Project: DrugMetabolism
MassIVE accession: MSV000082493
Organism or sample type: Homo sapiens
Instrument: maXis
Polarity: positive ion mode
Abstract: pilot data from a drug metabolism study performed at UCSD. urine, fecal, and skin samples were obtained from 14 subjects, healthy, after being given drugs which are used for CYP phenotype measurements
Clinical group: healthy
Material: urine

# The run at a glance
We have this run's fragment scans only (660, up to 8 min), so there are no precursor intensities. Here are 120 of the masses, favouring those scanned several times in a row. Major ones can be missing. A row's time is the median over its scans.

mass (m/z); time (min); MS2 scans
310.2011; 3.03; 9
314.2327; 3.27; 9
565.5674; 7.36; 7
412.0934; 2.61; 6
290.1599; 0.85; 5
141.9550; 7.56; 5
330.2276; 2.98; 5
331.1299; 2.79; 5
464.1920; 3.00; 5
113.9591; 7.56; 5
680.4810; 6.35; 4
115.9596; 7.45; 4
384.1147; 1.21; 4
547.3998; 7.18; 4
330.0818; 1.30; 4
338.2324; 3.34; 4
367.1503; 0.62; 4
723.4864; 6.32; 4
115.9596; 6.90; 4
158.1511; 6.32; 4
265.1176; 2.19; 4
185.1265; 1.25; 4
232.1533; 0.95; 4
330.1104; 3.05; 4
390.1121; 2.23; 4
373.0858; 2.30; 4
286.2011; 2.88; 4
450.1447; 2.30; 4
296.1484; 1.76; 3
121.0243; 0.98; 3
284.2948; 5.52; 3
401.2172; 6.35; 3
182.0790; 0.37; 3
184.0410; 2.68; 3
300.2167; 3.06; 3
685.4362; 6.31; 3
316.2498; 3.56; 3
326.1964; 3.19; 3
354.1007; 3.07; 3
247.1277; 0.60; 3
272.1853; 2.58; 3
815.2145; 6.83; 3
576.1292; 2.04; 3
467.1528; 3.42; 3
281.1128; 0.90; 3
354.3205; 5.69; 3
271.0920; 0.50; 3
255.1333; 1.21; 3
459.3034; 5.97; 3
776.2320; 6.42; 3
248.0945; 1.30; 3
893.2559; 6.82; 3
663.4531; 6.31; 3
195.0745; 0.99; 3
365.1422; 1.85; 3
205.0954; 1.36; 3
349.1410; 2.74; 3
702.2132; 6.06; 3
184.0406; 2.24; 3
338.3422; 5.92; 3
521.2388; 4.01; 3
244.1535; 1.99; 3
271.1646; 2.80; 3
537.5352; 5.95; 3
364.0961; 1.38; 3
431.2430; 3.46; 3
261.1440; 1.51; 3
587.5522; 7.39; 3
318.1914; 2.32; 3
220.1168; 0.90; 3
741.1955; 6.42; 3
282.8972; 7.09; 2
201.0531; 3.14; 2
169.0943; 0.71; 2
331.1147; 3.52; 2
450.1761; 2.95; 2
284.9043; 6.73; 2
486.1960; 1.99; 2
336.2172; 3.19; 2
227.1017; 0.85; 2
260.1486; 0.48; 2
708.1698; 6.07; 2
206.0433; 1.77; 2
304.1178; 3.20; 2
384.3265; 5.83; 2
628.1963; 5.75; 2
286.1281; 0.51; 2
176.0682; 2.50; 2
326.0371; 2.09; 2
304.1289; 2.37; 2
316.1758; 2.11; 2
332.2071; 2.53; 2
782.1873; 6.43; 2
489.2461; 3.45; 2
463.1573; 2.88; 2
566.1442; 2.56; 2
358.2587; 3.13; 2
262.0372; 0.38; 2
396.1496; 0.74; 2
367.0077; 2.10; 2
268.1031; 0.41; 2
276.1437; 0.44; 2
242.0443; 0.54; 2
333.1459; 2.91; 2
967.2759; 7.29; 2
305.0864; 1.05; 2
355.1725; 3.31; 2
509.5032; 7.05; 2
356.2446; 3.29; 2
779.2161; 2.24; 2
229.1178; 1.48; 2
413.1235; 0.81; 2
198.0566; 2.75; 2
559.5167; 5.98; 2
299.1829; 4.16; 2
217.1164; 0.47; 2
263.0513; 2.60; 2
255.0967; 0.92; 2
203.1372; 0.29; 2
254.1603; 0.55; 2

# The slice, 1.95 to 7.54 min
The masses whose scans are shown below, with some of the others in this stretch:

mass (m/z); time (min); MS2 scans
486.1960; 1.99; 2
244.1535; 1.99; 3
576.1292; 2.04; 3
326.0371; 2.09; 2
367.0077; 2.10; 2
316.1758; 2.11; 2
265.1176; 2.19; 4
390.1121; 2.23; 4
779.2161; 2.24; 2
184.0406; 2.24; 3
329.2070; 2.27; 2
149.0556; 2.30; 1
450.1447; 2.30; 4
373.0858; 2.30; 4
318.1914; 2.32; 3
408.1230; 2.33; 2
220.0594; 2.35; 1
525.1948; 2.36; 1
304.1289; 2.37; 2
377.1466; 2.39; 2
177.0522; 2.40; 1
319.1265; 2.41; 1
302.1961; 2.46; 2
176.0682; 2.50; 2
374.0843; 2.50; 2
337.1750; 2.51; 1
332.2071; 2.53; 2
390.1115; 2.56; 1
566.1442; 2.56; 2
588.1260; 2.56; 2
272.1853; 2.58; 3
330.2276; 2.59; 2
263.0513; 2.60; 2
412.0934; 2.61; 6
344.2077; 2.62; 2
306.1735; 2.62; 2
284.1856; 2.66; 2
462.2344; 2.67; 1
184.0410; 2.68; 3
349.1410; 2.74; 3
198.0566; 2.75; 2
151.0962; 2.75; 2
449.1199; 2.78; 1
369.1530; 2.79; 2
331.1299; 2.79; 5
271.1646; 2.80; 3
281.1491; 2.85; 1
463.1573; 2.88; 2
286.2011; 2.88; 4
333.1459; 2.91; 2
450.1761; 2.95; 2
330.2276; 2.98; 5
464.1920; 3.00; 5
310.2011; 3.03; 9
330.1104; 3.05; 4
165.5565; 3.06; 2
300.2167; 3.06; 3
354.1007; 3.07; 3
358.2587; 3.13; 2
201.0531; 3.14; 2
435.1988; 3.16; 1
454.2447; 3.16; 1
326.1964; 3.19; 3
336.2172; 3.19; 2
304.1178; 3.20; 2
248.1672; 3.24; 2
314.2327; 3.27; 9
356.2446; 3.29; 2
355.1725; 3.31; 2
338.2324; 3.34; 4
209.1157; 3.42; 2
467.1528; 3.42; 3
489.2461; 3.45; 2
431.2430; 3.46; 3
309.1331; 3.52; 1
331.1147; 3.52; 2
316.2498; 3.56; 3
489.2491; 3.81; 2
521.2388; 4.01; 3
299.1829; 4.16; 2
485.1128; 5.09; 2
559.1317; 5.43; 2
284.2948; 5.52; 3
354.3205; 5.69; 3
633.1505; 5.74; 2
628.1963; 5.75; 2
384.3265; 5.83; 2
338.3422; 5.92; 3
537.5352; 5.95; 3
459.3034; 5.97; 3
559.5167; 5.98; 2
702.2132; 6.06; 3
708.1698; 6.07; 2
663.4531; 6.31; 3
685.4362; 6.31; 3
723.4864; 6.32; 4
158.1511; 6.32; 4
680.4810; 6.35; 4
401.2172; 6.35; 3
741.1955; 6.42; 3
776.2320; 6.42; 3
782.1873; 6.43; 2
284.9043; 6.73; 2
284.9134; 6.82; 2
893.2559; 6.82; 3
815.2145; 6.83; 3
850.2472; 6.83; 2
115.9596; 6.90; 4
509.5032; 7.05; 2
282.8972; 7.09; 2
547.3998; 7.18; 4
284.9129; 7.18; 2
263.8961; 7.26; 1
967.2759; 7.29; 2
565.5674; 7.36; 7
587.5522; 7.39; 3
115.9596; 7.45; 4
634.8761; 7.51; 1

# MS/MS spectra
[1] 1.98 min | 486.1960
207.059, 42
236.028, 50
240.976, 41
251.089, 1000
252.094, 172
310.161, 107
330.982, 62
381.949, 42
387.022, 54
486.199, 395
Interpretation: Ion formula C22H32NO11+; adduct and structure open.
Peak formulas, by exact mass: 251.089 = C13H15O5+; 486.199 = precursor

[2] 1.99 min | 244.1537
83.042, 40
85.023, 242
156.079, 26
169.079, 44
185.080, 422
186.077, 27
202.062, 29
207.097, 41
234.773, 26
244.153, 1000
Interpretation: Ion formula C12H22NO4+; adduct and structure open.
Peak formulas, by exact mass: 156.079 = C11H10N+; 185.080 = C9H13O4+ loss of C3H9N; 186.077 = C8H12NO4+ loss of C4H10; 244.153 = precursor

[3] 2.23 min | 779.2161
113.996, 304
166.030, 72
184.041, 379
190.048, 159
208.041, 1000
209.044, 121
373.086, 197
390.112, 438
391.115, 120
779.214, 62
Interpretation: Ion formula C36H39N6O10S2+; adduct and structure open.
Peak formulas, by exact mass: 184.041 = C8H10NO2S+; 190.048 = C10H8NO3+; 208.041 = C10H10NO2S+; 779.214 = precursor

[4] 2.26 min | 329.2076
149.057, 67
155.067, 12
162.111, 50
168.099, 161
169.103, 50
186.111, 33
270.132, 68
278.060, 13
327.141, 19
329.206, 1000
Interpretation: Ion formula probably C16H29N2O5+. A better scan would help confirm this.

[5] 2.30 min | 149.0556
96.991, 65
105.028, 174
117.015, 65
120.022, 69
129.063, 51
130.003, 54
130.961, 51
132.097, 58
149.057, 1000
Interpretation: Ion formula probably C7H10NaO2+. A better scan would help confirm this.

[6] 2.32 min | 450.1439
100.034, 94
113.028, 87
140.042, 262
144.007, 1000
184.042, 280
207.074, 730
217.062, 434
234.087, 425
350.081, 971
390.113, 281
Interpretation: Unknown.

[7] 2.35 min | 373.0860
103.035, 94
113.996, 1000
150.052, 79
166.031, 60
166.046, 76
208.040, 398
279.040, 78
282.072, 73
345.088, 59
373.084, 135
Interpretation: Ion formula C18H17N2O5S+; adduct and structure open. This ion alone may not settle the call.
Peak formulas, by exact mass: 166.031 = C8H8NOS+; 345.088 = C17H17N2O4S+ loss of CO; 373.084 = precursor

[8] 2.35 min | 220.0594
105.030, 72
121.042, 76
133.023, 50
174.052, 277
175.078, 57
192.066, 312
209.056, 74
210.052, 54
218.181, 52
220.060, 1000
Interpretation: C11H10NO4+; most likely C11H9NO4 as [M+H]+. No structure assigned.

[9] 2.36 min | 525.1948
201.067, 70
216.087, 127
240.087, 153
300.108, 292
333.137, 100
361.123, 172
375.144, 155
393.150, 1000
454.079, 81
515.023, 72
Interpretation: Ion formula probably C21H29N6O10+. A better scan would help confirm this.
Possible structures for C21H28N6O10 [M+H]+ (probability): COC(=O)NC(C(=O)OC)C(O)Cc1c(C)nc2n(C)c3c(ncn3C3OC(CO)C(O)C3O)c(=O)n12 (25%); COC(=O)NC(CCc1c(CO)nc2n(C)c3c(ncn3C3OC(CO)C(O)C3O)c(=O)n12)C(=O)OC (in silico) (4%); none of these (71%)
Peak formulas, by exact mass: 201.067 = C16H9+; 393.150 = C16H21N6O6+ loss of C5H8O4

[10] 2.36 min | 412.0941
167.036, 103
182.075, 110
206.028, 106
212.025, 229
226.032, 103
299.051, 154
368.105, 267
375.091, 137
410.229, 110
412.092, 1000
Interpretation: [M+Na]+ of C18H19N3O5S; probably cefprozil, CC=CC1=C(C(=O)O)N2C(=O)C(NC(=O)C(N)c3ccc(O)cc3)C2SC1 or a near isomer. This ion alone may not settle the call.
Peak formulas, by exact mass: 167.036 = C5H11O4S+; 206.028 = C10H8NO2S+; 226.032 = C13H8NOS+ loss of C5H11N2NaO4; 368.105 = C17H19N3NaO3S+ loss of CO2; 412.092 = precursor

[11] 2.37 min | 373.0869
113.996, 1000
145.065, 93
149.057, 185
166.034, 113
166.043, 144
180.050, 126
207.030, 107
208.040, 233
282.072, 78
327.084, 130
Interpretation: Ion formula probably C18H17N2O5S+. This ion alone may not settle the call.
Peak formulas, by exact mass: 145.065 = C10H9O+; 149.057 = C4H9N2O4+; 207.030 = C7H11O5S+ loss of C11H6N2; 282.072 = C16H12NO4+ loss of C2H5NOS

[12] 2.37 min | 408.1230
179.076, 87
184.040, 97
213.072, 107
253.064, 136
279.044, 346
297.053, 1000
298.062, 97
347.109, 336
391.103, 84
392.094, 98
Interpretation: Formula candidates: C18H22N3O6S+ 0.39.

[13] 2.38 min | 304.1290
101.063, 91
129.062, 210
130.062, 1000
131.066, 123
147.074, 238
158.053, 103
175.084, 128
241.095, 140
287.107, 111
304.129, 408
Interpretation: Tentatively indol-3-ylacetylglutamine, NC(=O)CCC(NC(=O)Cc1c[nH]c2ccccc12)C(=O)O (C15H17N3O4, [M+H]+). Likely class: Carboxylic acids and derivatives.
Possible structures for C15H17N3O4 [M+H]+ (probability): indol-3-ylacetylglutamine, NC(=O)CCC(NC(=O)Cc1c[nH]c2ccccc12)C(=O)O (63%); NC(=O)CCC(NC(=O)Cc1cc2ccccc2[nH]1)C(=O)O (5%); none of these (32%)
Peak formulas, by exact mass: 147.074 = C5H11N2O3+ loss of C10H7NO; 175.084 = C10H11N2O+ loss of C5H7NO3; 241.095 = C14H13N2O2+ loss of CH5NO2; 304.129 = precursor

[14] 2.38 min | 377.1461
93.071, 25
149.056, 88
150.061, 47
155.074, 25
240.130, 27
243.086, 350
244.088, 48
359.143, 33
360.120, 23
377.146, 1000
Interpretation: [M+H]+ of C17H20N4O6, probably Riboflavin, Cc1cc2nc3c(=O)[nH]c(=O)nc-3n(CC(O)C(O)C(O)CO)c2cc1C.
Possible structures for C17H20N4O6 [M+H]+ (probability): Riboflavin, Cc1cc2nc3c(=O)[nH]c(=O)nc-3n(CC(O)C(O)C(O)CO)c2cc1C (82%); Cc1ccc2c(nc3c(=O)[nH]c(=O)nc-3n2CC(O)C(O)C(O)CO)c1C (5%); Cc1cc2nc3[nH]c(=O)n(CC(O)C(O)C(O)CO)c(=O)c3nc2cc1C (5%); none of these (8%)
Peak formulas, by exact mass: 93.071 = C7H9+; 149.056 = C4H9N2O4+; 360.120 = C17H18N3O6+ loss of NH3; 377.146 = precursor

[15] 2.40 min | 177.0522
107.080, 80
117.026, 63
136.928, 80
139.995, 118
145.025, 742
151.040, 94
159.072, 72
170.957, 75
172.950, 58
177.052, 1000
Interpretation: Neutral losses: CH4O to 145.025.

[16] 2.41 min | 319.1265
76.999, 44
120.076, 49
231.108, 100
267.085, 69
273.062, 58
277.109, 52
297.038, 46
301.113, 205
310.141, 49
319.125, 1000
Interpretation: Ion formula probably C14H20N2NaO5+. A better scan would help confirm this.
Peak formulas, by exact mass: 231.108 = C11H16N2NaO2+ loss of C3H4O3; 301.113 = C14H18N2NaO4+ loss of H2O; 319.125 = precursor

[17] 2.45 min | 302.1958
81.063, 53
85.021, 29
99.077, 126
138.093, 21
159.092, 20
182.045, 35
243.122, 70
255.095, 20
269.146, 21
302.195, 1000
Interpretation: Ion formula probably C15H28NO5+. A better scan would help confirm this.

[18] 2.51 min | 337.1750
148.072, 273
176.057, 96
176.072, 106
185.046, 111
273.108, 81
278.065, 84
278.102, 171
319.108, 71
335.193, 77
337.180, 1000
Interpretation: Ion formula probably C17H25N2O5+. This ion alone may not settle the call.

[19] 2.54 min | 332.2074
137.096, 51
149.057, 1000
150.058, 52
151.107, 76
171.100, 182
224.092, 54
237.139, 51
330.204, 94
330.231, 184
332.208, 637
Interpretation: Ion formula probably C16H30NO6+. A better scan would help confirm this. Some main peaks are unassigned, so the spectrum may be mixed.

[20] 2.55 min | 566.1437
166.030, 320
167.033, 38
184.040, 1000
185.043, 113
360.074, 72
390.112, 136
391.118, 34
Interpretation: Ion formula probably C24H28N3O11S+.

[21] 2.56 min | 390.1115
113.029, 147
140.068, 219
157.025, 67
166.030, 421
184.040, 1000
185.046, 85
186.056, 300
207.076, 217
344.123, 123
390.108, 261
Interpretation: This mass peaks at the same time as that of scan 10, and the two masses fit one molecule, C18H19N3O5S, as [M+Na]+ there and [M+H]+ here. [M+H]+ of C18H19N3O5S; probably cefprozil, CC=CC1=C(C(=O)O)N2C(=O)C(NC(=O)C(N)c3ccc(O)cc3)C2SC1 or a near isomer.
Peak formulas, by exact mass: 140.068 = C7H10NO2+; 166.030 = C8H8NOS+; 207.076 = C10H11N2O3+ loss of C8H9NO2S; 344.123 = C17H18N3O5+ loss of CH2S; 390.108 = precursor

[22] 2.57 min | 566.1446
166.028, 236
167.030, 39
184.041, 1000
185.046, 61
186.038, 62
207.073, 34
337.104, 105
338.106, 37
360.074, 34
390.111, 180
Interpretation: Ion formula probably C24H28N3O11S+.
Peak formulas, by exact mass: 184.041 = C8H10NO2S+; 390.111 = C18H20N3O5S+ loss of C6H8O6

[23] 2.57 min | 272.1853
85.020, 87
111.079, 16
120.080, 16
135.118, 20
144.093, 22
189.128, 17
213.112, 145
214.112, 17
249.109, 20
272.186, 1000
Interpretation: C14H26NO4+; most likely C14H25NO4 as [M+H]+. No structure assigned. A better scan would help confirm this.
Peak formulas, by exact mass: 111.079 = C7H11O+ loss of C7H15NO3; 120.080 = C8H10N+; 135.118 = C10H15+ loss of C4H11NO4; 189.128 = C13H17O+; 213.112 = C11H17O4+ loss of C3H9N; 272.186 = precursor

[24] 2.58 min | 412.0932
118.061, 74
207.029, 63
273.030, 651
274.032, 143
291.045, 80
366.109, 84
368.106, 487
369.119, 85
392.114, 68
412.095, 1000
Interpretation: [M+Na]+ of C18H19N3O5S; a weak lead is cefprozil, CC=CC1=C(C(=O)O)N2C(=O)C(NC(=O)C(N)c3ccc(O)cc3)C2SC1 or something close to it. This ion alone may not settle the call.
Peak formulas, by exact mass: 368.106 = C17H19N3NaO3S+ loss of CO2; 412.095 = precursor

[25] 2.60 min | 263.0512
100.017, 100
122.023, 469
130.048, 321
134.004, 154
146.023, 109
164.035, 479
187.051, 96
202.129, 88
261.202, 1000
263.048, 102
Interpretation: Ion formula probably C9H15N2O3S2+.

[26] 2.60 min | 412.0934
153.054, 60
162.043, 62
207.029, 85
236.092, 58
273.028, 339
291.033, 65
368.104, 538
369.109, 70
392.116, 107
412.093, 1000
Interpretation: [M+Na]+ of C18H19N3O5S; a weak lead is cefprozil, CC=CC1=C(C(=O)O)N2C(=O)C(NC(=O)C(N)c3ccc(O)cc3)C2SC1 or something close to it. This ion alone may not settle the call.
Peak formulas, by exact mass: 153.054 = C8H9O3+; 236.092 = C12H14NO4+ loss of C6H5N2NaOS; 291.033 = C14H11O5S+ loss of C4H8N3Na; 368.104 = C17H19N3NaO3S+ loss of CO2; 412.093 = precursor

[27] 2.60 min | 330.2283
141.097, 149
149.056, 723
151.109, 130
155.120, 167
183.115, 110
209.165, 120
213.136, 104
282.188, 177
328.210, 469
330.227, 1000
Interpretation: Ion formula probably C17H32NO5+. A better scan would help confirm this.

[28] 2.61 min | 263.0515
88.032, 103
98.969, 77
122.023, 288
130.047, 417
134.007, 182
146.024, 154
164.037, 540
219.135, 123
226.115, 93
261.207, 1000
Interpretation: Ion formula probably C9H15N2O3S2+. Some main peaks are unassigned, so the spectrum may be mixed.

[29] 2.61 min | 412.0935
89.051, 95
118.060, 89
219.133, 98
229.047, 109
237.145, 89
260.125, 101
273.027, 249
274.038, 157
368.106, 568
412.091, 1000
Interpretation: [M+Na]+ of C18H19N3O5S; a weak lead is cefprozil, CC=CC1=C(C(=O)O)N2C(=O)C(NC(=O)C(N)c3ccc(O)cc3)C2SC1 or something close to it. This ion alone may not settle the call.
Peak formulas, by exact mass: 118.060 = C3H8N3O2+; 368.106 = C17H19N3NaO3S+ loss of CO2; 412.091 = precursor

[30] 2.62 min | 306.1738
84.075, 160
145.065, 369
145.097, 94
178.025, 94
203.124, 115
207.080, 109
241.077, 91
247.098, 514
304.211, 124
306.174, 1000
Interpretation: Neutral losses: C3H9N to 247.098.

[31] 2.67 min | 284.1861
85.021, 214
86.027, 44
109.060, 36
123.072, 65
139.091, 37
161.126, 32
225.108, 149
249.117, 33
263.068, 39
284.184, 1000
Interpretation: Ion formula probably C15H26NO4+. A better scan would help confirm this.

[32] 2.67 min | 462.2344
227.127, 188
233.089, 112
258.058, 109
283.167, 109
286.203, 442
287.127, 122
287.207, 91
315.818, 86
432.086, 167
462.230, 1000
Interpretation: Ion formula probably C21H36NO10+. May be an in-source fragment.

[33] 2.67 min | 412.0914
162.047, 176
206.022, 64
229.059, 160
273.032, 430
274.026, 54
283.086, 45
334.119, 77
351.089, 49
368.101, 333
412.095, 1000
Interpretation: [M+Na]+ of C18H19N3O5S; probably cefprozil, CC=CC1=C(C(=O)O)N2C(=O)C(NC(=O)C(N)c3ccc(O)cc3)C2SC1 or a near isomer. This ion alone may not settle the call.
Peak formulas, by exact mass: 368.101 = C17H19N3NaO3S+ loss of CO2; 412.095 = precursor

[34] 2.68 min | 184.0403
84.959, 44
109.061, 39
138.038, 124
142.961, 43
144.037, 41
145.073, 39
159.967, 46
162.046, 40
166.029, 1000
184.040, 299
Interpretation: Ion formula probably C8H10NO2S+. A better scan would help confirm this.

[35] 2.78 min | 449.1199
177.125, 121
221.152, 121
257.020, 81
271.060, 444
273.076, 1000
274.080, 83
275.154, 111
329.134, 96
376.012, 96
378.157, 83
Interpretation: Formula candidates: C20H21N2O10+ 0.10.

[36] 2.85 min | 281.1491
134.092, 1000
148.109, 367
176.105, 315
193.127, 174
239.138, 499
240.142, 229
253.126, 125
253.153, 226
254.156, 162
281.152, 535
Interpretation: Ion formula C14H21N2O4+; adduct and structure open. Likely class: Carboxylic acids and derivatives. A better scan would help confirm this.
Possible structures for C14H20N2O4 [M+H]+ (probability): CC(=O)NC(CCCCn1c(C)ccc1C=O)C(=O)O (in silico) (12%); CC(=O)NC1C=CC(CCC(NC(C)=O)C(=O)O)C=C1 (8%); CC(=O)NC(CCCCn1cccc1C(C)=O)C(=O)O (in silico) (4%); none of these (76%)
Peak formulas, by exact mass: 176.105 = C11H14NO+ loss of C3H7NO3; 239.138 = C12H19N2O3+ loss of C2H2O; 253.153 = C13H21N2O3+ loss of CO; 281.152 = precursor

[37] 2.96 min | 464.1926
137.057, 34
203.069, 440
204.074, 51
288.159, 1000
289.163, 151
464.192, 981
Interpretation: C23H30NO9+; most likely C23H29NO9 as [M+H]+. No structure assigned.
Possible structures for C23H29NO9 [M+H]+ (probability): COc1cc(C=CC=CC(=O)N2CCCCC2)ccc1OC1OC(C(=O)O)C(O)C(O)C1O (in silico) (21%); COc1ccc(C=CC=CC(=O)N2CCCCC2)cc1OC1OC(C(=O)O)C(O)C(O)C1O (in silico) (3%); none of these (76%)
Peak formulas, by exact mass: 203.069 = C12H11O3+; 288.159 = C17H22NO3+ loss of C6H8O6; 464.192 = precursor

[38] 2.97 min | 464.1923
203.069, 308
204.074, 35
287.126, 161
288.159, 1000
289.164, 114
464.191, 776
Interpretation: C23H30NO9+; most likely C23H29NO9 as [M+H]+. No structure assigned.
Possible structures for C23H29NO9 [M+H]+ (probability): COc1cc(C=CC=CC(=O)N2CCCCC2)ccc1OC1OC(C(=O)O)C(O)C(O)C1O (in silico) (20%); none of these (80%)
Peak formulas, by exact mass: 203.069 = C12H11O3+; 287.126 = C17H19O4+ loss of C6H11NO5; 288.159 = C17H22NO3+ loss of C6H8O6; 464.191 = precursor

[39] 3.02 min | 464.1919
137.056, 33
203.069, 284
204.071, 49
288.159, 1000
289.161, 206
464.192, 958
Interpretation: C23H30NO9+; most likely C23H29NO9 as [M+H]+. No structure assigned.
Possible structures for C23H29NO9 [M+H]+ (probability): COc1cc(C=CC=CC(=O)N2CCCCC2)ccc1OC1OC(C(=O)O)C(O)C(O)C1O (in silico) (20%); none of these (80%)
Peak formulas, by exact mass: 203.069 = C12H11O3+; 288.159 = C17H22NO3+ loss of C6H8O6; 464.192 = precursor

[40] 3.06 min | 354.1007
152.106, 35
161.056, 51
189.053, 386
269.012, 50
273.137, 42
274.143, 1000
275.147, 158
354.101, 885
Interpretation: C16H20NO6S+; most likely C16H19NO6S as [M+H]+. No structure assigned.
Possible structures for C16H19NO6S [M+H]+ (probability): O=C(C=CC=Cc1ccc(OS(=O)(=O)O)c(O)c1)N1CCCCC1 (in silico) (8%); O=C(C=CC=Cc1ccc(O)c(OS(=O)(=O)O)c1)N1CCCCC1 (in silico) (7%); none of these (85%)
Peak formulas, by exact mass: 189.053 = C11H9O3+ loss of C5H11NO3S; 274.143 = C16H20NO3+ loss of SO3; 354.101 = precursor

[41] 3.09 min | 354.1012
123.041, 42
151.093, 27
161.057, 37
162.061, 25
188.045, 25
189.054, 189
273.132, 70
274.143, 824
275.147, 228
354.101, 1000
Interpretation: C16H20NO6S+; most likely C16H19NO6S as [M+H]+. No structure assigned.
Possible structures for C16H19NO6S [M+H]+ (probability): O=C(C=CC=Cc1ccc(OS(=O)(=O)O)c(O)c1)N1CCCCC1 (in silico) (8%); O=C(C=CC=Cc1ccc(O)c(OS(=O)(=O)O)c1)N1CCCCC1 (in silico) (7%); none of these (85%)
Peak formulas, by exact mass: 189.054 = C11H9O3+ loss of C5H11NO3S; 274.143 = C16H20NO3+ loss of SO3; 354.101 = precursor

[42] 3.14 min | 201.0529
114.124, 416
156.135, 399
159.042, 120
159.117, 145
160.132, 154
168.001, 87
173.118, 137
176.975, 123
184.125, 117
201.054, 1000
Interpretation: Ion formula probably C12H9O3+. A better scan would help confirm this. Some main peaks are unassigned, so the spectrum may be mixed.

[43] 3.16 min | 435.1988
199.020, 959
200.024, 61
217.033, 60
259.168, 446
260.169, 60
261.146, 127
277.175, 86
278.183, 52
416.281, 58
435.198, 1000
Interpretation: Ion formula probably C21H32NaO8+.
Peak formulas, by exact mass: 199.020 = C6H8NaO6+; 277.175 = C15H26NaO3+ loss of C6H6O5; 435.198 = precursor

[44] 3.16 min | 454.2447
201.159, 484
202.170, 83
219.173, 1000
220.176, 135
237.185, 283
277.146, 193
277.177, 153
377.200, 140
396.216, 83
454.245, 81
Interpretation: Unassigned.

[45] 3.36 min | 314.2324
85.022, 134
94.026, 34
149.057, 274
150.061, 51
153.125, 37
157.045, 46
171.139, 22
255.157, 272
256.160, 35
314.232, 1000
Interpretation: Ion formula C17H32NO4+; adduct and structure open.
Peak formulas, by exact mass: 149.057 = C9H9O2+; 153.125 = C10H17O+ loss of C7H15NO3; 171.139 = C10H19O2+ loss of C7H13NO2; 255.157 = C14H23O4+ loss of C3H9N; 314.232 = precursor

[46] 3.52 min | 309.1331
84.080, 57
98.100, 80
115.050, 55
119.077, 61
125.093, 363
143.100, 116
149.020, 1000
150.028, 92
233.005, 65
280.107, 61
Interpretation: Ion formula probably C16H21O6+. This ion alone may not settle the call. Some main peaks are unassigned, so the spectrum may be mixed.

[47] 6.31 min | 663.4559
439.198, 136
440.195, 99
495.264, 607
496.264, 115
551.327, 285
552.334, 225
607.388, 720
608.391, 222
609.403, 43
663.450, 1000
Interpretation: Formula C42H63O4P, ion [M+H]+. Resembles Tris(2,4-di-tert-butylphenyl)phosphate (CC(C)(C)c1ccc(OP(=O)(Oc2ccc(C(C)(C)C)cc2C(C)(C)C)Oc2ccc(C(C)(C)C)cc2C(C)(C)C)c(C(C)(C)C)c1) but not peak for peak; possibly an isomer.
Peak formulas, by exact mass: 495.264 = C30H40O4P+ loss of C12H24; 551.327 = C34H48O4P+ loss of C8H16; 607.388 = C38H56O4P+ loss of C4H8; 609.403 = C38H58O4P+ loss of C4H6; 663.450 = precursor

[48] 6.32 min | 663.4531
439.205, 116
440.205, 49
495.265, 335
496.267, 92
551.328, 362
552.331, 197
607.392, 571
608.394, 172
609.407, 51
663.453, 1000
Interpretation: C42H63O4P, seen as [M+H]+. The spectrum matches Tris(2,4-di-tert-butylphenyl)phosphate, CC(C)(C)c1ccc(OP(=O)(Oc2ccc(C(C)(C)C)cc2C(C)(C)C)Oc2ccc(C(C)(C)C)cc2C(C)(C)C)c(C(C)(C)C)c1 (MSI level 2).
Peak formulas, by exact mass: 439.205 = C26H32O4P+; 495.265 = C30H40O4P+ loss of C12H24; 551.328 = C34H48O4P+ loss of C8H16; 607.392 = C38H56O4P+ loss of C4H8; 663.453 = precursor

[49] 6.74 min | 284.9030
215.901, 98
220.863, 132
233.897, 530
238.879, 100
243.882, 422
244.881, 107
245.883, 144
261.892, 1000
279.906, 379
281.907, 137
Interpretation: Likely inorganic or metal-containing ion. A better scan would help confirm this.

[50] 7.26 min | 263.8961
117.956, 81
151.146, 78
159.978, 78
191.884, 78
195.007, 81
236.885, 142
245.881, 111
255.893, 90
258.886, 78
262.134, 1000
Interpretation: Neutral losses: HCN to 236.885.

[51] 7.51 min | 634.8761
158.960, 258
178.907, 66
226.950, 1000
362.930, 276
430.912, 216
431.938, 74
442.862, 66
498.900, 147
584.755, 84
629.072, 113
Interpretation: Likely salt cluster ion.

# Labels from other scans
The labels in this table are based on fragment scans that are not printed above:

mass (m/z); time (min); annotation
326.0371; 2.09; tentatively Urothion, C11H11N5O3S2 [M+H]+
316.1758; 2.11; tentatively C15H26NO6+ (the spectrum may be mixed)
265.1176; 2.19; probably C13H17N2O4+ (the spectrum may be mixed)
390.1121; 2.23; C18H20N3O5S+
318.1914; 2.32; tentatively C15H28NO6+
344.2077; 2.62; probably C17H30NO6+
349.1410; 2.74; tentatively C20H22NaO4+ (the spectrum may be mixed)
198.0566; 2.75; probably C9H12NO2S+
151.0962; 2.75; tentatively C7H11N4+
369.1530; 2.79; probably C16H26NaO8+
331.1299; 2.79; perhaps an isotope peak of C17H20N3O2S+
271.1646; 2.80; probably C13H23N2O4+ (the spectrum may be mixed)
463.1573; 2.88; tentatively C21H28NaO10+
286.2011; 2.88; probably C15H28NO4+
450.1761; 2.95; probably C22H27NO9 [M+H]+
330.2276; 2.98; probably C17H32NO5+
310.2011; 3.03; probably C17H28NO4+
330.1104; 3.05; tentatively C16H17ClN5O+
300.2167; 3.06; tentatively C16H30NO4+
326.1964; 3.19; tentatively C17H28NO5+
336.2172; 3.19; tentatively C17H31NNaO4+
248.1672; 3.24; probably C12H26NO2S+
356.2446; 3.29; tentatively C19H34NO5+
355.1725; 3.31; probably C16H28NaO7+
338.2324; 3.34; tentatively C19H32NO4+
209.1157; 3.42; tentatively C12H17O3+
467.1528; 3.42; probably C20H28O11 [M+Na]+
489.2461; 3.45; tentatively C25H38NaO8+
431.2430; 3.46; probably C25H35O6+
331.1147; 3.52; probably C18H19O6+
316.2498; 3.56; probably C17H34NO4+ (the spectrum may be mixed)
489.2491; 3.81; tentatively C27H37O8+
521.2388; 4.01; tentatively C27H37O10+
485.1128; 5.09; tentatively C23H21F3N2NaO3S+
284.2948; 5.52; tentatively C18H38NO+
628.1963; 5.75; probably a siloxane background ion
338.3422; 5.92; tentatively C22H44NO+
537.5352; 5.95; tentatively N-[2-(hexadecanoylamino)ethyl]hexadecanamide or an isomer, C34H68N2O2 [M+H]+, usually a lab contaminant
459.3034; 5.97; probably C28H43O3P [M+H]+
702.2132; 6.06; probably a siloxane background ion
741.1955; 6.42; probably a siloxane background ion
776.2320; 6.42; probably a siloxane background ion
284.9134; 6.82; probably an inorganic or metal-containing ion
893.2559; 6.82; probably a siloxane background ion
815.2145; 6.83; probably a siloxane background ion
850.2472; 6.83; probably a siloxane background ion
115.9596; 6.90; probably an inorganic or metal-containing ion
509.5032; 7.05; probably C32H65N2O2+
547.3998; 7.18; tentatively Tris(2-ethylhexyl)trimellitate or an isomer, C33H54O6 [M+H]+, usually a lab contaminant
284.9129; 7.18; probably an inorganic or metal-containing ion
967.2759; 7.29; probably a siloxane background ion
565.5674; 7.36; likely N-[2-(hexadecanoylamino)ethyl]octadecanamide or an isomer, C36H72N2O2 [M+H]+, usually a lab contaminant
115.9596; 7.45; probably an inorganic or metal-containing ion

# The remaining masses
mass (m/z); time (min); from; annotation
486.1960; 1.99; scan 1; C22H32NO11+
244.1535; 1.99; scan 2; C12H22NO4+
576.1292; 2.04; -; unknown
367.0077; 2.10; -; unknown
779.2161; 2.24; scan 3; C36H39N6O10S2+
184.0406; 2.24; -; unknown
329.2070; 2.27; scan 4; tentatively C16H29N2O5+
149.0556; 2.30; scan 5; tentatively C7H10NaO2+
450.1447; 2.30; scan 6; unknown
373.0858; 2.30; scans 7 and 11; probably C18H17N2O5S+
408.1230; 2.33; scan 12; unknown
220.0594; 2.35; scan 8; probably C11H9NO4 [M+H]+
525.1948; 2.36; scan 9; tentatively C21H29N6O10+
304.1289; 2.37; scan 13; tentatively indol-3-ylacetylglutamine, C15H17N3O4 [M+H]+
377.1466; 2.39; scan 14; likely Riboflavin, C17H20N4O6 [M+H]+
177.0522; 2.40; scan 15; unknown
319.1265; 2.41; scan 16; tentatively C14H20N2NaO5+
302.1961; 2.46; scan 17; tentatively C15H28NO5+
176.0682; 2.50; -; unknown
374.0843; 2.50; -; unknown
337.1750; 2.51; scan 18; tentatively C17H25N2O5+
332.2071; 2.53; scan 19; tentatively C16H30NO6+ (the spectrum may be mixed)
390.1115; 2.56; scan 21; likely cefprozil or an isomer, C18H19N3O5S [M+H]+
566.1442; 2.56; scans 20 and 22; tentatively C24H28N3O11S+
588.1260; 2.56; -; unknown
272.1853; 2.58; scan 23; probably C14H25NO4 [M+H]+
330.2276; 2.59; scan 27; tentatively C17H32NO5+
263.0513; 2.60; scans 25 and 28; tentatively C9H15N2O3S2+
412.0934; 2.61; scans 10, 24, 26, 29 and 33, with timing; probably [M+Na]+ of the molecule that gives 390.1115 (likely cefprozil or an isomer)
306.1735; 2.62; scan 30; unknown
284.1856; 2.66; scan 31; tentatively C15H26NO4+
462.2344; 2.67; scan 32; tentatively C21H36NO10+
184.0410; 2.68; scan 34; tentatively C8H10NO2S+
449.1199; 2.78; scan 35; unknown
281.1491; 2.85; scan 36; probably C14H21N2O4+
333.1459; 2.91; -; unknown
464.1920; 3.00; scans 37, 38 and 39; probably C23H29NO9 [M+H]+
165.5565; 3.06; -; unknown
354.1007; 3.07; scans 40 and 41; probably C16H19NO6S [M+H]+
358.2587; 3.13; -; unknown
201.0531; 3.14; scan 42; tentatively C12H9O3+ (the spectrum may be mixed)
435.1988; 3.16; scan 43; tentatively C21H32NaO8+
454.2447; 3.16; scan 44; unknown
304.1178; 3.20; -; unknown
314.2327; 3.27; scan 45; C17H32NO4+
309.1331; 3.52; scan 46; tentatively C16H21O6+ (the spectrum may be mixed)
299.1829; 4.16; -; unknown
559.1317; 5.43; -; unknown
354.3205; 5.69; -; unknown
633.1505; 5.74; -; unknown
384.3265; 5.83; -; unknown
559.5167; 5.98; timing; probably [M+Na]+ of the molecule that gives 537.5352 (tentatively N-[2-(hexadecanoylamino)ethyl]hexadecanamide or an isomer), usually a lab contaminant
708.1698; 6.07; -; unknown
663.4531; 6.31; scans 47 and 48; putatively Tris(2,4-di-tert-butylphenyl)phosphate, C42H63O4P [M+H]+, usually a lab contaminant
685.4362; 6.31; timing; probably [M+Na]+ of the molecule that gives 663.4531 (putatively Tris(2,4-di-tert-butylphenyl)phosphate), usually a lab contaminant
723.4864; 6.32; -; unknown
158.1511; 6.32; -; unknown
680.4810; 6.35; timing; probably [M+NH4]+ of the molecule that gives 663.4531 (putatively Tris(2,4-di-tert-butylphenyl)phosphate), usually a lab contaminant
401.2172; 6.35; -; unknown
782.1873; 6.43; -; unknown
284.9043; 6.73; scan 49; probably an inorganic or metal-containing ion
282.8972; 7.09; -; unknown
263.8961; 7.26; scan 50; unknown
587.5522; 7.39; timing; probably [M+Na]+ of the molecule that gives 565.5674 (likely N-[2-(hexadecanoylamino)ethyl]octadecanamide or an isomer), usually a lab contaminant
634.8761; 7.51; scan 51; probably a salt cluster ion

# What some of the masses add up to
- At 2.56 min, 2 masses probably come from one molecule, likely cefprozil or an isomer (C18H19N3O5S): 390.1115 [M+H]+ and 412.0934 [M+Na]+.
- At 5.95 min, 2 masses probably come from one molecule, tentatively N-[2-(hexadecanoylamino)ethyl]hexadecanamide or an isomer (C34H68N2O2), usually a lab contaminant: 537.5352 [M+H]+ and 559.5167 [M+Na]+.
- At 6.31 min, 3 masses probably come from one molecule, putatively Tris(2,4-di-tert-butylphenyl)phosphate (C42H63O4P), usually a lab contaminant: 663.4531 [M+H]+, 685.4362 [M+Na]+ and 680.4810 [M+NH4]+.
- At 7.36 min, 2 masses probably come from one molecule, likely N-[2-(hexadecanoylamino)ethyl]octadecanamide or an isomer (C36H72N2O2), usually a lab contaminant: 565.5674 [M+H]+ and 587.5522 [M+Na]+.